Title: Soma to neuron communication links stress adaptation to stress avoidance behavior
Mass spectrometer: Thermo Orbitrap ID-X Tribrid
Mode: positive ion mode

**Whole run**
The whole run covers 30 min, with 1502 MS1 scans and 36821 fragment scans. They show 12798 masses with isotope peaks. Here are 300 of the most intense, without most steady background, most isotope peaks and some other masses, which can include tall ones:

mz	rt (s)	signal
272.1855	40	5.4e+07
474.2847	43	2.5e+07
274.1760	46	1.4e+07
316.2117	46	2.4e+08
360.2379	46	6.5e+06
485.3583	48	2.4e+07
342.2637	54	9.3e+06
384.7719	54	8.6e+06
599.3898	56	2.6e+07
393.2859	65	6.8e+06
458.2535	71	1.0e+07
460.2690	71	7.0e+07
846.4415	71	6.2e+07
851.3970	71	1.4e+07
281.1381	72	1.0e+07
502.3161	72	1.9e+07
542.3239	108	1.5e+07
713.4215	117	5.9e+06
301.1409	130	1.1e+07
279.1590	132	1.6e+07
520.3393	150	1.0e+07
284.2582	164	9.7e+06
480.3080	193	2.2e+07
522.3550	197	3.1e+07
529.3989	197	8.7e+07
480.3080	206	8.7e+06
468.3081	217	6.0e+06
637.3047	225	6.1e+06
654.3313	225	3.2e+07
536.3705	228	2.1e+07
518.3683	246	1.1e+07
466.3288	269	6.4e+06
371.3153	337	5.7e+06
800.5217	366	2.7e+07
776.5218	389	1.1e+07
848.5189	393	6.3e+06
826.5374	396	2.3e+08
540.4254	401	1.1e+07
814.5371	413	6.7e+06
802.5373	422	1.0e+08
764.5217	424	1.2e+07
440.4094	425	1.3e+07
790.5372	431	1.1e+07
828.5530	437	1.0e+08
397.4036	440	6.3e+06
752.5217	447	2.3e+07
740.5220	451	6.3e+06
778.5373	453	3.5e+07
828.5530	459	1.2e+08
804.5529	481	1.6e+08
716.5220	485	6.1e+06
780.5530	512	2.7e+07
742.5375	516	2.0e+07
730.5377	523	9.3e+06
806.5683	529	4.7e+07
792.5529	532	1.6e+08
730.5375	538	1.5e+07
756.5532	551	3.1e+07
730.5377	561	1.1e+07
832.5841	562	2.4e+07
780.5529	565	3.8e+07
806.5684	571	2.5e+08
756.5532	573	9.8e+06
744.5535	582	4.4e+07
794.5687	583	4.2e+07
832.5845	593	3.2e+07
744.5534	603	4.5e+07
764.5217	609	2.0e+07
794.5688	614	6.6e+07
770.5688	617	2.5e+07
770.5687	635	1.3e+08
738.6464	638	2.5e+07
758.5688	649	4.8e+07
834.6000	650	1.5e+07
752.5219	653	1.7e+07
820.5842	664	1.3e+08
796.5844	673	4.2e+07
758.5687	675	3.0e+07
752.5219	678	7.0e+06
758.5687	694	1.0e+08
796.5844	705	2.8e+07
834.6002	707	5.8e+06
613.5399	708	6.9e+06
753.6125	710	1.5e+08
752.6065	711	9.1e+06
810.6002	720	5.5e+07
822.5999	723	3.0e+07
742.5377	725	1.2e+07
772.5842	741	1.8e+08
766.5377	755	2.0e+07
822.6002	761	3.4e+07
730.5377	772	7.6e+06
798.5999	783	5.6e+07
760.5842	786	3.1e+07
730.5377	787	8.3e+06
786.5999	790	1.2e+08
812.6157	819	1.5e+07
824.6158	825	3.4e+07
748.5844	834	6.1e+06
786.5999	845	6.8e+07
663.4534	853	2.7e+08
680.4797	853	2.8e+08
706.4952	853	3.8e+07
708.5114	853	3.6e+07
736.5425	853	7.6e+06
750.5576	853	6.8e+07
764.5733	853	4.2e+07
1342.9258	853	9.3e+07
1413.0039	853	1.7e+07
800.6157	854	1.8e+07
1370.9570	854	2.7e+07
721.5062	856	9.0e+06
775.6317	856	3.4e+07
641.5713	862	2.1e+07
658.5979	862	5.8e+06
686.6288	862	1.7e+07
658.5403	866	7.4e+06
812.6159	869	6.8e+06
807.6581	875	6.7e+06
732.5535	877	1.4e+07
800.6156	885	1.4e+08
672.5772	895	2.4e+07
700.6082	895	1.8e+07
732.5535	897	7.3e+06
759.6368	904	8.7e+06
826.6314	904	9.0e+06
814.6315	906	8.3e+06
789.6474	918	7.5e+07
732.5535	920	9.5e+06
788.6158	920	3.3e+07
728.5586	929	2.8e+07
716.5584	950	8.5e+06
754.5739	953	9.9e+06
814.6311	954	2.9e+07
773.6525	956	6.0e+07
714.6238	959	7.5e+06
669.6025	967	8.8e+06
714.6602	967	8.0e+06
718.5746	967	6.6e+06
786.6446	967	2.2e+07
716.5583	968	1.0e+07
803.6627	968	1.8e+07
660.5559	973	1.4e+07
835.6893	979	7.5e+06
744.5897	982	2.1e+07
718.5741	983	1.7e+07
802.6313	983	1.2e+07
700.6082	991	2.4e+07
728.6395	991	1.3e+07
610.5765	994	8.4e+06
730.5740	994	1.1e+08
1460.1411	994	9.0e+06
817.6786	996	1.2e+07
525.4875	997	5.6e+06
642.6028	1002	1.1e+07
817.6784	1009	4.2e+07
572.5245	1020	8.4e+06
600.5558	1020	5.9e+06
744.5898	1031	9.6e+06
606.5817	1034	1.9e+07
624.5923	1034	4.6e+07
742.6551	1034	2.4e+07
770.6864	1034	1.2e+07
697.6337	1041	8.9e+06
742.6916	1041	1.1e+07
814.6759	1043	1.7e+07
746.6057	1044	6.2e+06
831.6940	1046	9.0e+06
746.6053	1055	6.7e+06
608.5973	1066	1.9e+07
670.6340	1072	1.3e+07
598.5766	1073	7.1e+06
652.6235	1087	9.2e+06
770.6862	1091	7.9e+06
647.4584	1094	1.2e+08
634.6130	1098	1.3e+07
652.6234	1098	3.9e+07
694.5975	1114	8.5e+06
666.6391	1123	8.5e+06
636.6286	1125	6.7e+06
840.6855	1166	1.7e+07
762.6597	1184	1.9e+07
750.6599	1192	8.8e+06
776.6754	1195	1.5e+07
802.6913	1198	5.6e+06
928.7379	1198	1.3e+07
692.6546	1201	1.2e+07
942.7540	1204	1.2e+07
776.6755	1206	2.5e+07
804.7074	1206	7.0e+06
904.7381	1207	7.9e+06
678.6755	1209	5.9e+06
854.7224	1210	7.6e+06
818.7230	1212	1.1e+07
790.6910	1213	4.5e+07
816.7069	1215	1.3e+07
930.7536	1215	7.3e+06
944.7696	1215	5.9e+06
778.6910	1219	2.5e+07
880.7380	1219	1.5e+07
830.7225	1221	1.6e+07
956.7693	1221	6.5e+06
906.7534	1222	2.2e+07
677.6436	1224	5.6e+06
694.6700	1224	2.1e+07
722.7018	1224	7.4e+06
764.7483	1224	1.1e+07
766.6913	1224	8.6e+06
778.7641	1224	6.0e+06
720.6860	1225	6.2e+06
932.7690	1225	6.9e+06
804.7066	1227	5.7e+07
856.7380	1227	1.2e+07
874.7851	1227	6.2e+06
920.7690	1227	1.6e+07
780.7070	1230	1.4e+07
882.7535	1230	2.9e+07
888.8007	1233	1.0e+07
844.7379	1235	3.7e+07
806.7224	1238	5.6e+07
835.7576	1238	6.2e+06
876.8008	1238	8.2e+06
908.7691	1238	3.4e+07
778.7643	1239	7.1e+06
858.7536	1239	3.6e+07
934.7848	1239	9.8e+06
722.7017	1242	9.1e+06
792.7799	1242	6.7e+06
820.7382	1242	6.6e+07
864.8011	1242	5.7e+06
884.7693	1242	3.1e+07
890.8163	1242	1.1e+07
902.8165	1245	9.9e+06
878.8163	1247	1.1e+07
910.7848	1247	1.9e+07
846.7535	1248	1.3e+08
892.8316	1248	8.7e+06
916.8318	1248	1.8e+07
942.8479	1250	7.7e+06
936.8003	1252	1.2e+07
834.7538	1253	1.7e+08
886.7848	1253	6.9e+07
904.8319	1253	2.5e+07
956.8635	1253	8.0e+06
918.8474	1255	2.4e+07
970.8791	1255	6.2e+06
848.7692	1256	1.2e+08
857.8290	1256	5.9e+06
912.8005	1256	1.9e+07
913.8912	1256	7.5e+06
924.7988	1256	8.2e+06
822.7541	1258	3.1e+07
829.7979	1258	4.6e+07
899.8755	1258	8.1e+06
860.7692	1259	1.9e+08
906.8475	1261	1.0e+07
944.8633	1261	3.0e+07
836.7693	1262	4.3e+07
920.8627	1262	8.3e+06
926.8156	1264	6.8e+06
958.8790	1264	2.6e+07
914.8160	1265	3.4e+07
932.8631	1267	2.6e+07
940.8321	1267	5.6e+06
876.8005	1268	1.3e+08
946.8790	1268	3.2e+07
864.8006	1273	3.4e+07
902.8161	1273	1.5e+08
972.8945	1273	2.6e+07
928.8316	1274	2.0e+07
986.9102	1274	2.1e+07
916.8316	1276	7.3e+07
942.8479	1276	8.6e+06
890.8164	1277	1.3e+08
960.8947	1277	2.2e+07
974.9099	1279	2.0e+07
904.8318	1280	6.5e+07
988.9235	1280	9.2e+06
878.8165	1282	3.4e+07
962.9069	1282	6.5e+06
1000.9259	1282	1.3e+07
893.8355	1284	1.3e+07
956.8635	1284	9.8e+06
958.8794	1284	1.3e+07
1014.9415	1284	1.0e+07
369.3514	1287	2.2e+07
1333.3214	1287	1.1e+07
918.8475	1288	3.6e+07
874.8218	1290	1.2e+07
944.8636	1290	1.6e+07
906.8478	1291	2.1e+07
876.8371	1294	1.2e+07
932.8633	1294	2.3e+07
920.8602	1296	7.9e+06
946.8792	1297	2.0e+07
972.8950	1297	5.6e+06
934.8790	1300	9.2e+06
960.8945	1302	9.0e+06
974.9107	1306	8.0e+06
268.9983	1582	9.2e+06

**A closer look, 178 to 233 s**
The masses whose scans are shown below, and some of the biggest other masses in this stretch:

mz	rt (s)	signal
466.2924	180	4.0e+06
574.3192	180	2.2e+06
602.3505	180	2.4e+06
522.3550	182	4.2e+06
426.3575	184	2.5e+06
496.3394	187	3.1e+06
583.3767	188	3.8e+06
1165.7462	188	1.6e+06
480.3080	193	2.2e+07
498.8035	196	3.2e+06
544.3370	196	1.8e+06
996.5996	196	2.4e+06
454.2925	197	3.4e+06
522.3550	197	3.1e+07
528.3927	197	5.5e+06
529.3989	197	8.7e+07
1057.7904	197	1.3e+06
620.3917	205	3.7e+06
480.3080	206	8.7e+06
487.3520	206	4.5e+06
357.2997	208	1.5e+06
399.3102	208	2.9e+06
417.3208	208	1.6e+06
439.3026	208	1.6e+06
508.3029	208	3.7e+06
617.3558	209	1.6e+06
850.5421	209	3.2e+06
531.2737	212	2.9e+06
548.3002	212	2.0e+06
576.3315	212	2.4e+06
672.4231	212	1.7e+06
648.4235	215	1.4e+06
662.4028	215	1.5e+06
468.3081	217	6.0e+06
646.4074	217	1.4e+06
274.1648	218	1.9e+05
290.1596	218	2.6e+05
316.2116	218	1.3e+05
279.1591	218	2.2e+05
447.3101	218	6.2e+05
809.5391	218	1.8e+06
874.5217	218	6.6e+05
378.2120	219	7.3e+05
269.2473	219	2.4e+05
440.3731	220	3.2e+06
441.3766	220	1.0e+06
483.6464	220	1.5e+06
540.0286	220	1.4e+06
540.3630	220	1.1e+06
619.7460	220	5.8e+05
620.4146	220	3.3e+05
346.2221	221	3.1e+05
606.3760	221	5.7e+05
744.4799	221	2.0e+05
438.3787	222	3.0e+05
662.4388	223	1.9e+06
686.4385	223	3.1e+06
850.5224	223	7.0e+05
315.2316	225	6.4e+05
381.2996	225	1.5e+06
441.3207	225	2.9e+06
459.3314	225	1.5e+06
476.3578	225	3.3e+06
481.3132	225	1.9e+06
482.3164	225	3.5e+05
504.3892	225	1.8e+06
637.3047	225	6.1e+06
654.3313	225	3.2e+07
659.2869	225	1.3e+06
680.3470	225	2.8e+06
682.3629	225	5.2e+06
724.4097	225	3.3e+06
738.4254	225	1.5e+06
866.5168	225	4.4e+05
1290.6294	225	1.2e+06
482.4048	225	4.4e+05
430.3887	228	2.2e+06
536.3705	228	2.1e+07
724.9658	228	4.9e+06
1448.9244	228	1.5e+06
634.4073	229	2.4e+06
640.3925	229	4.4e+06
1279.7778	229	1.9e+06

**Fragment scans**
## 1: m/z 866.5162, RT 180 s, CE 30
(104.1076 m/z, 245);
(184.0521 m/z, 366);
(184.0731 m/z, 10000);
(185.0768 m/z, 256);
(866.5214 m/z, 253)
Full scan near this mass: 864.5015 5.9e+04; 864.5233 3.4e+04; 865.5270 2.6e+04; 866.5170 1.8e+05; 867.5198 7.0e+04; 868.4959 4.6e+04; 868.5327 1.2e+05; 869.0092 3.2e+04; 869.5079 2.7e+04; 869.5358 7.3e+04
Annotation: Tentative composition C46H77NO12P+.
Chance of each structure for C46H76NO12P [M+H]+: CCC=CCC(O)C=CC=CC=CC=CC(O)C(O)CCCC(=O)OCC(COP(=O)([O-])OCC[N+](C)(C)C)OC(=O)CCCCCCCCc1oc(CCC)c(C)c1C, p=0.22; CCC=CCC(O)C=CC=CC=CC=CC(O)C(O)CCCC(=O)OC(COC(=O)CCCCCCCCc1oc(CCC)c(C)c1C)COP(=O)([O-])OCC[N+](C)(C)C, p=0.20; something else, p=0.58
Peak assignments: m/z 184.0731 C5H15NO4P+; m/z 866.5214 C46H77NO12P+ precursor

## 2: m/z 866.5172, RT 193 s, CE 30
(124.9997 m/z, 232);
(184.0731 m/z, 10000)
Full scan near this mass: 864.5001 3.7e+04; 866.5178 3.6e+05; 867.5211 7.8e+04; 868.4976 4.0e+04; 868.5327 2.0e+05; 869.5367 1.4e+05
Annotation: Tentative composition C46H77NO12P+.
Chance of each structure for C46H76NO12P [M+H]+: CCC=CCC(O)C=CC=CC=CC=CC(O)C(O)CCCC(=O)OCC(COP(=O)([O-])OCC[N+](C)(C)C)OC(=O)CCCCCCCCc1oc(CCC)c(C)c1C, p=0.22; CCC=CCC(O)C=CC=CC=CC=CC(O)C(O)CCCC(=O)OC(COC(=O)CCCCCCCCc1oc(CCC)c(C)c1C)COP(=O)([O-])OCC[N+](C)(C)C, p=0.20; something else, p=0.58
Peak assignments: m/z 184.0731 C5H15NO4P+

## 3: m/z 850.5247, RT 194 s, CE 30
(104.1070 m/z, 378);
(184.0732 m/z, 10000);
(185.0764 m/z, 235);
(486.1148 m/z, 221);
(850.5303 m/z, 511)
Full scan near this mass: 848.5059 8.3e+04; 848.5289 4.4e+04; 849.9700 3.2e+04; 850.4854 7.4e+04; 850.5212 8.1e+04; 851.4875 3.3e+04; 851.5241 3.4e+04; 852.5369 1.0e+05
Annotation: Tentative composition C46H77NO11P+. The spectrum may be mixed.
Peak assignments: m/z 184.0732 C5H15NO4P+; m/z 850.5303 C46H77NO11P+ precursor

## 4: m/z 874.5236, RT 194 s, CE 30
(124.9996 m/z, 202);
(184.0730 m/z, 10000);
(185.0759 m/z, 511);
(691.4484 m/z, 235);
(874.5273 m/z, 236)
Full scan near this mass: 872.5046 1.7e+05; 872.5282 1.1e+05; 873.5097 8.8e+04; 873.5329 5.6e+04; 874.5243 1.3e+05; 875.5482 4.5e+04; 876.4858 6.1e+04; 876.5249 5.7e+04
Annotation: Tentative composition C48H77NO11P+. Class: Glycerophospholipids.
Peak assignments: m/z 184.0730 C5H15NO4P+; m/z 874.5273 C48H77NO11P+ precursor

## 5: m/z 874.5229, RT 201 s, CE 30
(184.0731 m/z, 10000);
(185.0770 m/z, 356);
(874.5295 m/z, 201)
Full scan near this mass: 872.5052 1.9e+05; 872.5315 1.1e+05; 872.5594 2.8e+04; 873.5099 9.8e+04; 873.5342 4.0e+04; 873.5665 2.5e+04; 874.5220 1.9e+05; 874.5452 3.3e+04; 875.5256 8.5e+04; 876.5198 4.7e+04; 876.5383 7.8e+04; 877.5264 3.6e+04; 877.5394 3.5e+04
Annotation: Tentative composition C46H78NNaO11P+. Another ion of the same compound would help confirm this.

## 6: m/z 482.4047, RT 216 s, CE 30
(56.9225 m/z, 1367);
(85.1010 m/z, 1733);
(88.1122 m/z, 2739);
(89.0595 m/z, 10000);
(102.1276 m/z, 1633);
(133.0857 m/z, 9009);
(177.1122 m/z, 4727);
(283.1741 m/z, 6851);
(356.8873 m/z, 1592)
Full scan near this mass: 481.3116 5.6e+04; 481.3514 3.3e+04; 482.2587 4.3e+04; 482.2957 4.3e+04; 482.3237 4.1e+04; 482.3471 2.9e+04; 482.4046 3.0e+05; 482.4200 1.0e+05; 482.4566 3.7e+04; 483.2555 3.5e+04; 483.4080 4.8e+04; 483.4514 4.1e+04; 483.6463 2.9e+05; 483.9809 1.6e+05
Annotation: Ion formula C25H56NO7+; adduct and structure open.
Peak assignments: m/z 85.1010 C6H13+; m/z 283.1741 C12H27O7+

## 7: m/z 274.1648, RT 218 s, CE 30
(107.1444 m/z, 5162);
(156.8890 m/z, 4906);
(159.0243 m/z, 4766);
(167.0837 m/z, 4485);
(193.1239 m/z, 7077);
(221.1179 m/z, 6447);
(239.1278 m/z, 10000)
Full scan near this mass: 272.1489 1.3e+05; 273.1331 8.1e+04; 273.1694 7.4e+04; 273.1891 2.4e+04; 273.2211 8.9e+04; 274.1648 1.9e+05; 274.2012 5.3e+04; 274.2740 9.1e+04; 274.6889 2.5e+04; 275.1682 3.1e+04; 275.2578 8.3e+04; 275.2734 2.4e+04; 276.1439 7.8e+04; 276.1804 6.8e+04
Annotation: Ion formula C13H24NO5+; adduct and structure open. A better scan would help confirm this.

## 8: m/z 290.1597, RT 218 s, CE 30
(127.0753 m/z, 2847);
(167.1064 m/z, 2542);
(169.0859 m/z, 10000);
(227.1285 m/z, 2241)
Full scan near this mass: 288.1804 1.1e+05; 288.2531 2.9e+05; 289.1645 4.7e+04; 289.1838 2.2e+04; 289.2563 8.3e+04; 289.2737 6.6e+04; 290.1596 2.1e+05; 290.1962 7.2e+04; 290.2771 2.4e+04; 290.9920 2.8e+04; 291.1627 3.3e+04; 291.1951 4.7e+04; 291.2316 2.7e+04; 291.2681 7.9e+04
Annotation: Ion formula C13H24NO6+; adduct and structure open.
Peak assignments: m/z 127.0753 C7H11O2+; m/z 167.1064 C10H15O2+; m/z 169.0859 C9H13O3+

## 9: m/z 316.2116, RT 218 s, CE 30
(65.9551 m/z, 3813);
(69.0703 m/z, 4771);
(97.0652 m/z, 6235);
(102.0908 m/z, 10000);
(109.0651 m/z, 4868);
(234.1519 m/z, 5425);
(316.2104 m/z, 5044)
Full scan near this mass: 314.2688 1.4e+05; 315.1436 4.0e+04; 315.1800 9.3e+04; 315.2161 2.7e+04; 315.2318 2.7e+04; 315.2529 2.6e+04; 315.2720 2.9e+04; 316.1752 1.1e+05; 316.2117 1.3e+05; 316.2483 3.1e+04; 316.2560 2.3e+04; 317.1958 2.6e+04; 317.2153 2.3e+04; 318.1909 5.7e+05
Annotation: Tentative composition C16H30NO5+. The spectrum may be mixed.
Chance of each structure: COCCOCC1(CNC(=O)C2CCCC2)CC(O)C(O)C1 as [M+H]+, p=0.08; COC1C(=O)CCC(C)(O)C1(O)C1(C)OC1CC=C(C)C as [M+NH4]+, p=0.06; something else, p=0.86
Peak assignments: m/z 69.0703 C5H9+; m/z 97.0652 C6H9O+; m/z 102.0908 C5H12NO+; m/z 109.0651 C7H9O+; m/z 316.2104 C16H30NO5+ precursor

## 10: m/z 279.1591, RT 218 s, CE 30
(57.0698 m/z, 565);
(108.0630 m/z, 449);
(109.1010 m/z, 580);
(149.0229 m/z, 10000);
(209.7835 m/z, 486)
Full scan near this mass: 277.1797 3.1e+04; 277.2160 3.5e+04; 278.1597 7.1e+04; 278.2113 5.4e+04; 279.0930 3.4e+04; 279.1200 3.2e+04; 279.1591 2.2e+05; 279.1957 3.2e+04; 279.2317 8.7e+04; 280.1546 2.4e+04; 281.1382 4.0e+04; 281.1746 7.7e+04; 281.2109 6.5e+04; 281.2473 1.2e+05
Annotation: Ion C16H23O4+, likely [M+H]+ of C16H22O4; structure open. Class: Benzene and substituted derivatives.
Chance of each structure for C16H22O4 [M+H]+: Dibutyl phthalate, CCCCOC(=O)c1ccccc1C(=O)OCCCC, p=0.32; Diisobutyl phthalate, CC(C)COC(=O)c1ccccc1C(=O)OCC(C)C, p=0.09; Octyl hydrogen phthalate, CCCCCCCCOC(=O)c1ccccc1C(=O)O, p=0.04; something else, p=0.55
Peak assignments: m/z 57.0698 C4H9+; m/z 109.1010 C8H13+; m/z 149.0229 C8H5O3+

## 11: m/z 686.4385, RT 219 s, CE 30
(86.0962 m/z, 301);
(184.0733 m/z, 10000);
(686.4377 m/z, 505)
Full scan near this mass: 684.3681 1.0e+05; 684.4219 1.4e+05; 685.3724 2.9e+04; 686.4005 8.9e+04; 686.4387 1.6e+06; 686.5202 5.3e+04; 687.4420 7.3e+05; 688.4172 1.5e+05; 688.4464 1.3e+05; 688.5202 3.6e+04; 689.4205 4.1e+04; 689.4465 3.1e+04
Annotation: Likely the lipid PS O-30:4 (C36H64NO9P, [M+H]+).
Peak assignments: m/z 184.0733 C5H15NO4P+; m/z 686.4377 C36H65NO9P+ precursor

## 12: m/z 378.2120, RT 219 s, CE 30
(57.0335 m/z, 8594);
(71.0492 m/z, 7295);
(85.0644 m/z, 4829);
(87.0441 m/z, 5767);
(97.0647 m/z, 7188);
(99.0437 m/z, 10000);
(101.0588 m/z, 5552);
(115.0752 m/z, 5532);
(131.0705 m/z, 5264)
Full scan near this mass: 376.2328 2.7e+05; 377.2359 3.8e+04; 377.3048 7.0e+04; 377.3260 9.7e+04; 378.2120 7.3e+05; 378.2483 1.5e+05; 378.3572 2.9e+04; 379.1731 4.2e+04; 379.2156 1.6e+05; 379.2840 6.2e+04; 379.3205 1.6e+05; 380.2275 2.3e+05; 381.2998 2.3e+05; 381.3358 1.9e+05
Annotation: Ion formula C17H32NO8+; adduct and structure open.
Peak assignments: m/z 57.0335 C3H5O+; m/z 71.0492 C4H7O+; m/z 85.0644 C5H9O+; m/z 87.0441 C4H7O2+; m/z 97.0647 C6H9O+; m/z 99.0437 C5H7O2+; m/z 101.0588 C5H9O2+; m/z 115.0752 C6H11O2+; m/z 131.0705 C6H11O3+

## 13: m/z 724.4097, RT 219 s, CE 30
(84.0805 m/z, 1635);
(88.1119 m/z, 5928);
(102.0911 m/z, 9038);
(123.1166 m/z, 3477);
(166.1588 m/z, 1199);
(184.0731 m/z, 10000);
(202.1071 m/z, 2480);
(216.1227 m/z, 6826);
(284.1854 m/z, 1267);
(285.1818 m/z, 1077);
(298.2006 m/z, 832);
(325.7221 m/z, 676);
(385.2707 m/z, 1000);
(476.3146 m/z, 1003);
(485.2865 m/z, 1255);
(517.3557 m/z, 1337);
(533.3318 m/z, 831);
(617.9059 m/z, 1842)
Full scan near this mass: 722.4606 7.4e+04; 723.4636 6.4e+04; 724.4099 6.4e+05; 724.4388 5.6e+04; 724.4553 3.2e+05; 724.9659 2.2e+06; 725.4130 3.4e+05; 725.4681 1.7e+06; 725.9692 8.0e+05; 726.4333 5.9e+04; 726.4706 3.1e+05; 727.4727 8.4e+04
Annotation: Low-mass fragments fit 166.1588 C11H20N+, 123.1166 C9H15+, 102.0911 C5H12NO+, 88.1119 C5H14N+, 84.0805 C5H10N+. The spectrum may be mixed.

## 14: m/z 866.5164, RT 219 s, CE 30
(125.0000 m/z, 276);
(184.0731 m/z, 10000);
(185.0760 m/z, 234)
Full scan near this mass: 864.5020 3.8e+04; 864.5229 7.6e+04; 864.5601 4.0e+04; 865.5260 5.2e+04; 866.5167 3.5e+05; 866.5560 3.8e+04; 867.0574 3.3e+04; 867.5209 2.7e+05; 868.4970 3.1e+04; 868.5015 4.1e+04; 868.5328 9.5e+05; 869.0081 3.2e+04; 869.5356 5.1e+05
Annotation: Tentative composition C46H77NO12P+.
Chance of each structure for C46H76NO12P [M+H]+: CCC=CCC(O)C=CC=CC=CC=CC(O)C(O)CCCC(=O)OCC(COP(=O)([O-])OCC[N+](C)(C)C)OC(=O)CCCCCCCCc1oc(CCC)c(C)c1C, p=0.22; CCC=CCC(O)C=CC=CC=CC=CC(O)C(O)CCCC(=O)OC(COC(=O)CCCCCCCCc1oc(CCC)c(C)c1C)COP(=O)([O-])OCC[N+](C)(C)C, p=0.20; something else, p=0.58
Peak assignments: m/z 184.0731 C5H15NO4P+

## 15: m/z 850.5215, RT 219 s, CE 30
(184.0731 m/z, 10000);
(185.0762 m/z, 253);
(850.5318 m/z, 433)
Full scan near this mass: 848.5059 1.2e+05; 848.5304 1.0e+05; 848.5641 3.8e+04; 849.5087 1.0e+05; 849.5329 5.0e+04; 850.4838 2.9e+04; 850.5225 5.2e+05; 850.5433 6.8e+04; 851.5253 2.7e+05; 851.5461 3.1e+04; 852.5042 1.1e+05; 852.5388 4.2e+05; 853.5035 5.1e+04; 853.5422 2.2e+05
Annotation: Tentative composition C46H77NO11P+.
Peak assignments: m/z 184.0731 C5H15NO4P+

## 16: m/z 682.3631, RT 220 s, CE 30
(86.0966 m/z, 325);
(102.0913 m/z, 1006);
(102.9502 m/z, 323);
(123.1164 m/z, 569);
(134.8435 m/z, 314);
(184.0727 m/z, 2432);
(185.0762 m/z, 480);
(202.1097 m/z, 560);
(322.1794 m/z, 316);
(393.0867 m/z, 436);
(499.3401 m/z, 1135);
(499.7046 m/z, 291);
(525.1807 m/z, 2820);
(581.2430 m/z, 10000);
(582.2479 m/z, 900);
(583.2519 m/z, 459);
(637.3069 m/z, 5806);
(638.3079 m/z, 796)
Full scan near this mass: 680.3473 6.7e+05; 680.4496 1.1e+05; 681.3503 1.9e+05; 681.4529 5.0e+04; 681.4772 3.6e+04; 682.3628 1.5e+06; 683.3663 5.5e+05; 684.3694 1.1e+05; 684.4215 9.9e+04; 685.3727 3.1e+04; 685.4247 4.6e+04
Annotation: Low-mass fragments fit 123.1164 C9H15+, 102.0913 C5H12NO+.

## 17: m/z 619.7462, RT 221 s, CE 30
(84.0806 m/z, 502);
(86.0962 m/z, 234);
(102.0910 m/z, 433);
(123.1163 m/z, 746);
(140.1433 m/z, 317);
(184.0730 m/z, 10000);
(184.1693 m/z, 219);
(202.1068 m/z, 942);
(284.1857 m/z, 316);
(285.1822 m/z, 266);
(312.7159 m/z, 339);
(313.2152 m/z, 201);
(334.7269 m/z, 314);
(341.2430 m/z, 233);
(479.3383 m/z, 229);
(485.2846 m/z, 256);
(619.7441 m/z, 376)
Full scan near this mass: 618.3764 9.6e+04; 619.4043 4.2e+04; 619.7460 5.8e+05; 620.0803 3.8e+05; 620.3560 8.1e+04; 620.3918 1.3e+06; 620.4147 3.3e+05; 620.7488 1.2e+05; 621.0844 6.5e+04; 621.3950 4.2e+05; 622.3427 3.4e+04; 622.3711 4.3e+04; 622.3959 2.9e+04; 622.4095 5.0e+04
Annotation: Low-mass fragments fit 123.1163 C9H15+, 84.0806 C5H10N+. The spectrum may be mixed.

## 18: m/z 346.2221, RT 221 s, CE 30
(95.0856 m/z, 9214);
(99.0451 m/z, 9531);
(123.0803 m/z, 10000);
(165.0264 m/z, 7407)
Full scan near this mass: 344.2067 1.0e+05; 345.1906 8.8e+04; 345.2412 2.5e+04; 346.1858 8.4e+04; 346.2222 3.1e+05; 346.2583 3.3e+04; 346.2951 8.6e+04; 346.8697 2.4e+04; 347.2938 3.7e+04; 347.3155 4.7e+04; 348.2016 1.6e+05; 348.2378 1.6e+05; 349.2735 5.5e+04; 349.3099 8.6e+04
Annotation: Tentative composition C17H32NO6+. A better scan would help confirm this.
Peak assignments: m/z 95.0856 C7H11+; m/z 123.0803 C8H11O+

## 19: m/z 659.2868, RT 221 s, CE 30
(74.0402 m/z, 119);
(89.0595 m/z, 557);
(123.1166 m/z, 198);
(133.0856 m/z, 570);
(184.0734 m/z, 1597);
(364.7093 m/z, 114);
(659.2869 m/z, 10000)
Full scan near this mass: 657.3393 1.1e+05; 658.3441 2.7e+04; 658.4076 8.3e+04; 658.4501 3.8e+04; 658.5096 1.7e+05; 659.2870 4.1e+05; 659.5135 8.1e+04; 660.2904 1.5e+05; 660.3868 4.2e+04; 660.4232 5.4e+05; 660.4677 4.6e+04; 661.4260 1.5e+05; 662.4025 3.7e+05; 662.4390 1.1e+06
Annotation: Low-mass fragments fit 133.0856 C6H13O3+, 123.1166 C9H15+, 89.0595 C4H9O2+.

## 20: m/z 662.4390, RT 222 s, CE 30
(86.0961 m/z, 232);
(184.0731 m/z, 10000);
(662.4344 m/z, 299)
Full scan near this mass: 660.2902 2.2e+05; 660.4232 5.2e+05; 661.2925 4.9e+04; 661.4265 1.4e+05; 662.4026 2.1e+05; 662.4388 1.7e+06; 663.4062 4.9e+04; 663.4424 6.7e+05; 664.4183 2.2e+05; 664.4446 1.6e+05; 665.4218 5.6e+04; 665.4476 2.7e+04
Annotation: Likely the lipid PS O-28:2 (C34H64NO9P, [M+H]+).
Peak assignments: m/z 184.0731 C5H15NO4P+; m/z 662.4344 C34H65NO9P+ precursor

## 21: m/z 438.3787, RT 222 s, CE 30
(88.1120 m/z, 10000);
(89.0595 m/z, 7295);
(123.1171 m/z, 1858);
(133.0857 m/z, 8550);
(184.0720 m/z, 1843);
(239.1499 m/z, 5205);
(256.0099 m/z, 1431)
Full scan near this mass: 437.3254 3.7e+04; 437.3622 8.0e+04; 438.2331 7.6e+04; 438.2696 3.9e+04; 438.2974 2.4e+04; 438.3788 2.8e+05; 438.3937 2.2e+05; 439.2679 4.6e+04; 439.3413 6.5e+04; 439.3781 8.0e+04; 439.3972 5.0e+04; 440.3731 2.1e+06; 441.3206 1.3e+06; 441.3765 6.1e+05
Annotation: Tentative composition C23H52NO6+. A better scan would help confirm this. The spectrum may be mixed.
Peak assignments: m/z 123.1171 C9H15+

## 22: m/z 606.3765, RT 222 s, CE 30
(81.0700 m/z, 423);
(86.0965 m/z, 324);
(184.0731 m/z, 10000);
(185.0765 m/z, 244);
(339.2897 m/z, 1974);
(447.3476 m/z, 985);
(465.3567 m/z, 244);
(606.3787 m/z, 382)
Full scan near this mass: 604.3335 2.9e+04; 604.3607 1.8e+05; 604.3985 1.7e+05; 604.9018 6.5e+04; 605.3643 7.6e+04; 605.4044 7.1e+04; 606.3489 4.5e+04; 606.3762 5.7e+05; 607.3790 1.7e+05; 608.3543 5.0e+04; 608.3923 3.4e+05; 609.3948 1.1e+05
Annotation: Ion C30H57NO9P+, likely [M+H]+ of C30H56NO9P; structure open. Class: Glycerophospholipids.
Peak assignments: m/z 81.0700 C6H9+; m/z 184.0731 C5H15NO4P+; m/z 339.2897 C21H39O3+; m/z 606.3787 C30H57NO9P+ precursor

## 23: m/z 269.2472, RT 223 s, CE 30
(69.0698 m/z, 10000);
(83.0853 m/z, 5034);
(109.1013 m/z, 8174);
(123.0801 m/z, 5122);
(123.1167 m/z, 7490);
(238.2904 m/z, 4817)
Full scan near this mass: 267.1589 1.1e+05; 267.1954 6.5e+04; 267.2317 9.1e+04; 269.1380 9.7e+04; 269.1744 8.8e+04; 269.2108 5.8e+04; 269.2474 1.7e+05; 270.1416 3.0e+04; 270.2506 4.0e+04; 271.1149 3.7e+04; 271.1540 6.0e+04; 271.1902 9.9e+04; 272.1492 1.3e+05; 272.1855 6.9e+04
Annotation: Tentative composition C17H33O2+. The spectrum may be mixed.
Peak assignments: m/z 69.0698 C5H9+; m/z 83.0853 C6H11+; m/z 109.1013 C8H13+; m/z 123.0801 C8H11O+; m/z 123.1167 C9H15+

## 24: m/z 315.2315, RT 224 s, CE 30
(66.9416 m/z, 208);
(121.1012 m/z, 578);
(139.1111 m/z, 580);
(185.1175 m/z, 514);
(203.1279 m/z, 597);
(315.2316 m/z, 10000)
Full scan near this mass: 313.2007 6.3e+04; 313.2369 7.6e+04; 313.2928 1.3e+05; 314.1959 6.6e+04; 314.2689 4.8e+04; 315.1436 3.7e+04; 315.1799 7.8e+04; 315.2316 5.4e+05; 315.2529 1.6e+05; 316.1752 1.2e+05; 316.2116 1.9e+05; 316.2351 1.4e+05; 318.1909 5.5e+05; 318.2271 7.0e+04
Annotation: Tentative composition C21H31O2+.

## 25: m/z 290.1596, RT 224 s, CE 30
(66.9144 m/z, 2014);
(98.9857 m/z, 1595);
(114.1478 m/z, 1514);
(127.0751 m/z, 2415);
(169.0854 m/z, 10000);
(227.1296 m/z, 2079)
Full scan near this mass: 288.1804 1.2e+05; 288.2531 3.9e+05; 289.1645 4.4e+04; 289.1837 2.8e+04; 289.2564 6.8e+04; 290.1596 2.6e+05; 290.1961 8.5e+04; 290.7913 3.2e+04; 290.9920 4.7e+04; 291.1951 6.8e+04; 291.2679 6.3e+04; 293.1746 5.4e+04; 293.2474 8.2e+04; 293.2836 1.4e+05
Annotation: Ion C13H24NO6+, likely [M+NH4]+ of C13H20O6; structure open. A better scan would help confirm this.
Peak assignments: m/z 127.0751 C7H11O2+; m/z 169.0854 C9H13O3+

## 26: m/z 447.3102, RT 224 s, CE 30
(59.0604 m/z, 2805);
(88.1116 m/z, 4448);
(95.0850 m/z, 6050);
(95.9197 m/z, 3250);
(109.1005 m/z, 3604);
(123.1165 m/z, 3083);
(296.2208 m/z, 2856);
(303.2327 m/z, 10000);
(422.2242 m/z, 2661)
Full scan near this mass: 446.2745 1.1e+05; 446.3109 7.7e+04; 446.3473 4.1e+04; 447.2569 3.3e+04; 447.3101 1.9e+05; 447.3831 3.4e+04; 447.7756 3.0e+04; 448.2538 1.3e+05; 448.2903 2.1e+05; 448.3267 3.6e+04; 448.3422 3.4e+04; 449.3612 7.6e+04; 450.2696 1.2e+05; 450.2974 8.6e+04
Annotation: Tentative composition C27H43O5+.

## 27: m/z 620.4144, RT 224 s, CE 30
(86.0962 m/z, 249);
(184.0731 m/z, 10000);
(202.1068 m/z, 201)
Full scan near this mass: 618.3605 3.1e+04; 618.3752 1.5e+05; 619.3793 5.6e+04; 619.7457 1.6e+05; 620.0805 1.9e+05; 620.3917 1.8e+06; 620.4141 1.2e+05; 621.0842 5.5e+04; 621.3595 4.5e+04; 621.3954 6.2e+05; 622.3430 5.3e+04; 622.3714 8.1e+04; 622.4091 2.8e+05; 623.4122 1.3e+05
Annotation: Candidate ion formulas, none certain: C35H58NO8+, score 0.24; C33H59NNaO8+, score 0.09. The spectrum may be mixed.

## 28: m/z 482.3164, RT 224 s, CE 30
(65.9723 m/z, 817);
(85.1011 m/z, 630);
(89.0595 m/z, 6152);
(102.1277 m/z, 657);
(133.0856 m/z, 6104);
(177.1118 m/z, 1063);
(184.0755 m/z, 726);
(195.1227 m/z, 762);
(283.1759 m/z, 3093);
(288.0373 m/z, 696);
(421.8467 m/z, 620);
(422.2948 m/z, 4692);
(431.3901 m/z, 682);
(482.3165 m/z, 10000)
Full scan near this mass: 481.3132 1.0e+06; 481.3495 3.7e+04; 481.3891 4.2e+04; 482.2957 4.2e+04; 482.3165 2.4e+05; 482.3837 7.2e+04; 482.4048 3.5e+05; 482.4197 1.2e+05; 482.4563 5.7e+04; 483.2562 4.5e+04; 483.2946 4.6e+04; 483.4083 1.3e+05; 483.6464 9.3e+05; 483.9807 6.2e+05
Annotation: Ion C25H46NaO7+, likely [M+Na]+ of C25H46O7; structure open. The selected precursor is its M+1 isotope peak. The spectrum may be mixed.

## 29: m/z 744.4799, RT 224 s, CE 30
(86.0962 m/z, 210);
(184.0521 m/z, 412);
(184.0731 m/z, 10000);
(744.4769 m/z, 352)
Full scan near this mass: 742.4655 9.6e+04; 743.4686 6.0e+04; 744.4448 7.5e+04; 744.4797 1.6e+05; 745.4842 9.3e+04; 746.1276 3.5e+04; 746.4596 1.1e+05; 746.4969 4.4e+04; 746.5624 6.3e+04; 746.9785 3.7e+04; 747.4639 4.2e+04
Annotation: Ion C39H71NO10P+, likely [M+H]+ of C39H70NO10P; structure open. A better scan would help confirm this.
Peak assignments: m/z 184.0731 C5H15NO4P+; m/z 744.4769 C39H71NO10P+ precursor

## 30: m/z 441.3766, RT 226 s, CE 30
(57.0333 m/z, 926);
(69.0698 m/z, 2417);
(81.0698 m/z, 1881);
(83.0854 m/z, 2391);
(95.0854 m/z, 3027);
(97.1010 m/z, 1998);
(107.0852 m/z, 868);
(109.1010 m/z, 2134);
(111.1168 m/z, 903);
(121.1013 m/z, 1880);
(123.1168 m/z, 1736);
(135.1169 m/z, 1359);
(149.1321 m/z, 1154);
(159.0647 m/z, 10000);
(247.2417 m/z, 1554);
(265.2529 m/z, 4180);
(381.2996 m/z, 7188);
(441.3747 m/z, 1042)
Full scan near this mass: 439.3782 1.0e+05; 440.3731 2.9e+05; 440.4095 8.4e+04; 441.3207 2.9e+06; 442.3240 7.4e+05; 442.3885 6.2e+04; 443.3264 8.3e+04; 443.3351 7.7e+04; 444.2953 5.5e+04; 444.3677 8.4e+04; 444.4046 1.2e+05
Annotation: Tentative composition C26H50NO4+. The selected precursor is its M+1 isotope peak. The spectrum may be mixed.

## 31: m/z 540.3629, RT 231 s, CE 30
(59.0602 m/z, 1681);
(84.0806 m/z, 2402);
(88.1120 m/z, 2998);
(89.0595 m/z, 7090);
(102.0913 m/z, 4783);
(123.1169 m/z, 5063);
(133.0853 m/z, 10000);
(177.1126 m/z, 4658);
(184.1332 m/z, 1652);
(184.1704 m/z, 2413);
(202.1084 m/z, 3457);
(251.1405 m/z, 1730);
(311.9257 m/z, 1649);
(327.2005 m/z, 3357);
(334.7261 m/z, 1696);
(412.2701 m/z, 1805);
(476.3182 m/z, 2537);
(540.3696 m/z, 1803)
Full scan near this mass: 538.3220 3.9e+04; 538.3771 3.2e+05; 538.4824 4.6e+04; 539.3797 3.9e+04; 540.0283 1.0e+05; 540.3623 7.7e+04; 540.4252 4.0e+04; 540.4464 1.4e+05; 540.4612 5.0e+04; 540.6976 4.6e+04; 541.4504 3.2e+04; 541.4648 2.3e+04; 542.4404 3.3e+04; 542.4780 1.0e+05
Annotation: Low-mass fragments fit 133.0853 C6H13O3+, 123.1169 C9H15+, 102.0913 C5H12NO+, 89.0595 C4H9O2+, 88.1120 C5H14N+, 84.0806 C5H10N+, 59.0602 C2H7N2+. The spectrum may be mixed.

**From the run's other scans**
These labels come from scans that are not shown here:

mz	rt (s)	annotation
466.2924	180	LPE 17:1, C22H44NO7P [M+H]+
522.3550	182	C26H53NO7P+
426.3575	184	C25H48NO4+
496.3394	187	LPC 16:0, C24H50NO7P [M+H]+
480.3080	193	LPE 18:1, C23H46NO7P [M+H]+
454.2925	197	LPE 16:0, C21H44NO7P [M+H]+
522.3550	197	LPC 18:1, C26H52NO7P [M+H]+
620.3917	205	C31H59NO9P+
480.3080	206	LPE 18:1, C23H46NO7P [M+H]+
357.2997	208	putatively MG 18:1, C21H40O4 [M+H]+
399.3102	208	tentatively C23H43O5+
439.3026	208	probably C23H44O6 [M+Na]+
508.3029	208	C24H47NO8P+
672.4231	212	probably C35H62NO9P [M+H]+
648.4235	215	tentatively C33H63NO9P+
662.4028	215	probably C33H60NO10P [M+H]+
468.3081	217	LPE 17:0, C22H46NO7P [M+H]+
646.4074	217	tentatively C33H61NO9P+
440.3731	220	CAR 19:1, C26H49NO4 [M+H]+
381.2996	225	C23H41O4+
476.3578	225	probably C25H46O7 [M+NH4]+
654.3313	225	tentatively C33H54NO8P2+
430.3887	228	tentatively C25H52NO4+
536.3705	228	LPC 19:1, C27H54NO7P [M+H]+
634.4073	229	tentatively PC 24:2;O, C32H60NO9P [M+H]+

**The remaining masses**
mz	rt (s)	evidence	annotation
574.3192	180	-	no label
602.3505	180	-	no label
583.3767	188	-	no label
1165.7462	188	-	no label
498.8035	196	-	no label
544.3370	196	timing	probably [M+Na]+ of the molecule that gives 522.3550 (LPC 18:1)
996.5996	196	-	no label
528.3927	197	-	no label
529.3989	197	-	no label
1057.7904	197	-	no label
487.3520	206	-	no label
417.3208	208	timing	probably [M+H]+ of the molecule that gives 439.3026 (C23H44O6)
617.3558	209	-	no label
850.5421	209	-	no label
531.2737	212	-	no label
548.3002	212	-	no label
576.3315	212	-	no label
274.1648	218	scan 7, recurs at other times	probably C13H24NO5+ (perhaps background, or a peak's tail)
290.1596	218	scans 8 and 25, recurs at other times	probably C13H20O6 [M+NH4]+ (perhaps background, or a peak's tail)
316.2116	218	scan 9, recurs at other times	tentatively C16H30NO5+ (the spectrum may be mixed) (perhaps background, or a peak's tail)
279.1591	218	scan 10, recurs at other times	probably C16H22O4 [M+H]+ (perhaps background, or a peak's tail)
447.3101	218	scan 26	tentatively C27H43O5+
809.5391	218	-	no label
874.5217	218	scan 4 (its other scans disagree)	tentatively C48H77NO11P+
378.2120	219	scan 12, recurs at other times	C17H32NO8+ (perhaps background, or a peak's tail)
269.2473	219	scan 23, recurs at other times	tentatively C17H33O2+ (the spectrum may be mixed) (perhaps background, or a peak's tail)
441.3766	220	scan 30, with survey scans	probably an isotope peak of 440.3731
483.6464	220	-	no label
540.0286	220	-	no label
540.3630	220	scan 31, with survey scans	probably an isotope peak of 540.0286
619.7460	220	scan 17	no label
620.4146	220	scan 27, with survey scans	probably an isotope peak of 619.7460
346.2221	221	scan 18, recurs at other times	tentatively C17H32NO6+ (perhaps background, or a peak's tail)
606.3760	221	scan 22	probably C30H56NO9P [M+H]+
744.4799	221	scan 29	probably C39H70NO10P [M+H]+
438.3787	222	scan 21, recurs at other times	tentatively C23H52NO6+ (the spectrum may be mixed) (perhaps background, or a peak's tail)
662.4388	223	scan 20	likely PS O-28:2, C34H64NO9P [M+H]+
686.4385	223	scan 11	likely PS O-30:4, C36H64NO9P [M+H]+
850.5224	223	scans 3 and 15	tentatively C46H77NO11P+ (the spectrum may be mixed)
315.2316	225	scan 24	tentatively C21H31O2+
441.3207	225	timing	probably [M+H-H2O]+ of the molecule that gives 476.3578 (C25H46O7)
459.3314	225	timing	probably [M+H]+ of the molecule that gives 476.3578 (C25H46O7)
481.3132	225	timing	probably [M+Na]+ of the molecule that gives 476.3578 (C25H46O7)
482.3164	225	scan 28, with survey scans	probably an isotope peak of 481.3132
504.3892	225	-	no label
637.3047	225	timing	probably [M+H]+ of the molecule that gives 654.3313 (tentatively C33H50O8P2)
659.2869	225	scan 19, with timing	probably [M+Na]+ of the molecule that gives 654.3313 (tentatively C33H50O8P2)
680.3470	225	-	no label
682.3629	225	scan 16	no label
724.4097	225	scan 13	no label
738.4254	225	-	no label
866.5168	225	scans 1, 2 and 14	tentatively C46H77NO12P+
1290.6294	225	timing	probably [2M+NH4]+ of the molecule that gives 654.3313 (tentatively C33H50O8P2)
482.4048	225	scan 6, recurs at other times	C25H56NO7+ (perhaps background, or a peak's tail)
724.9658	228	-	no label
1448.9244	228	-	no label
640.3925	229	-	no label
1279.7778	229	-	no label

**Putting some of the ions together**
- At 197 s, 2 masses probably come from one molecule, LPC 18:1 (C26H52NO7P): 522.3550 [M+H]+ and 544.3370 [M+Na]+.
- At 208 s, 2 masses probably come from one molecule, C23H44O6: 439.3026 [M+Na]+ and 417.3208 [M+H]+.
- At 225 s, 4 masses probably come from one molecule, C25H46O7: 476.3578 [M+NH4]+, 459.3314 [M+H]+, 481.3132 [M+Na]+ and 441.3207 [M+H-H2O]+.
- At 225 s, 4 masses probably come from one molecule, C33H50O8P2: 654.3313 [M+NH4]+, 637.3047 [M+H]+, 659.2869 [M+Na]+ and 1290.6294 [2M+NH4]+.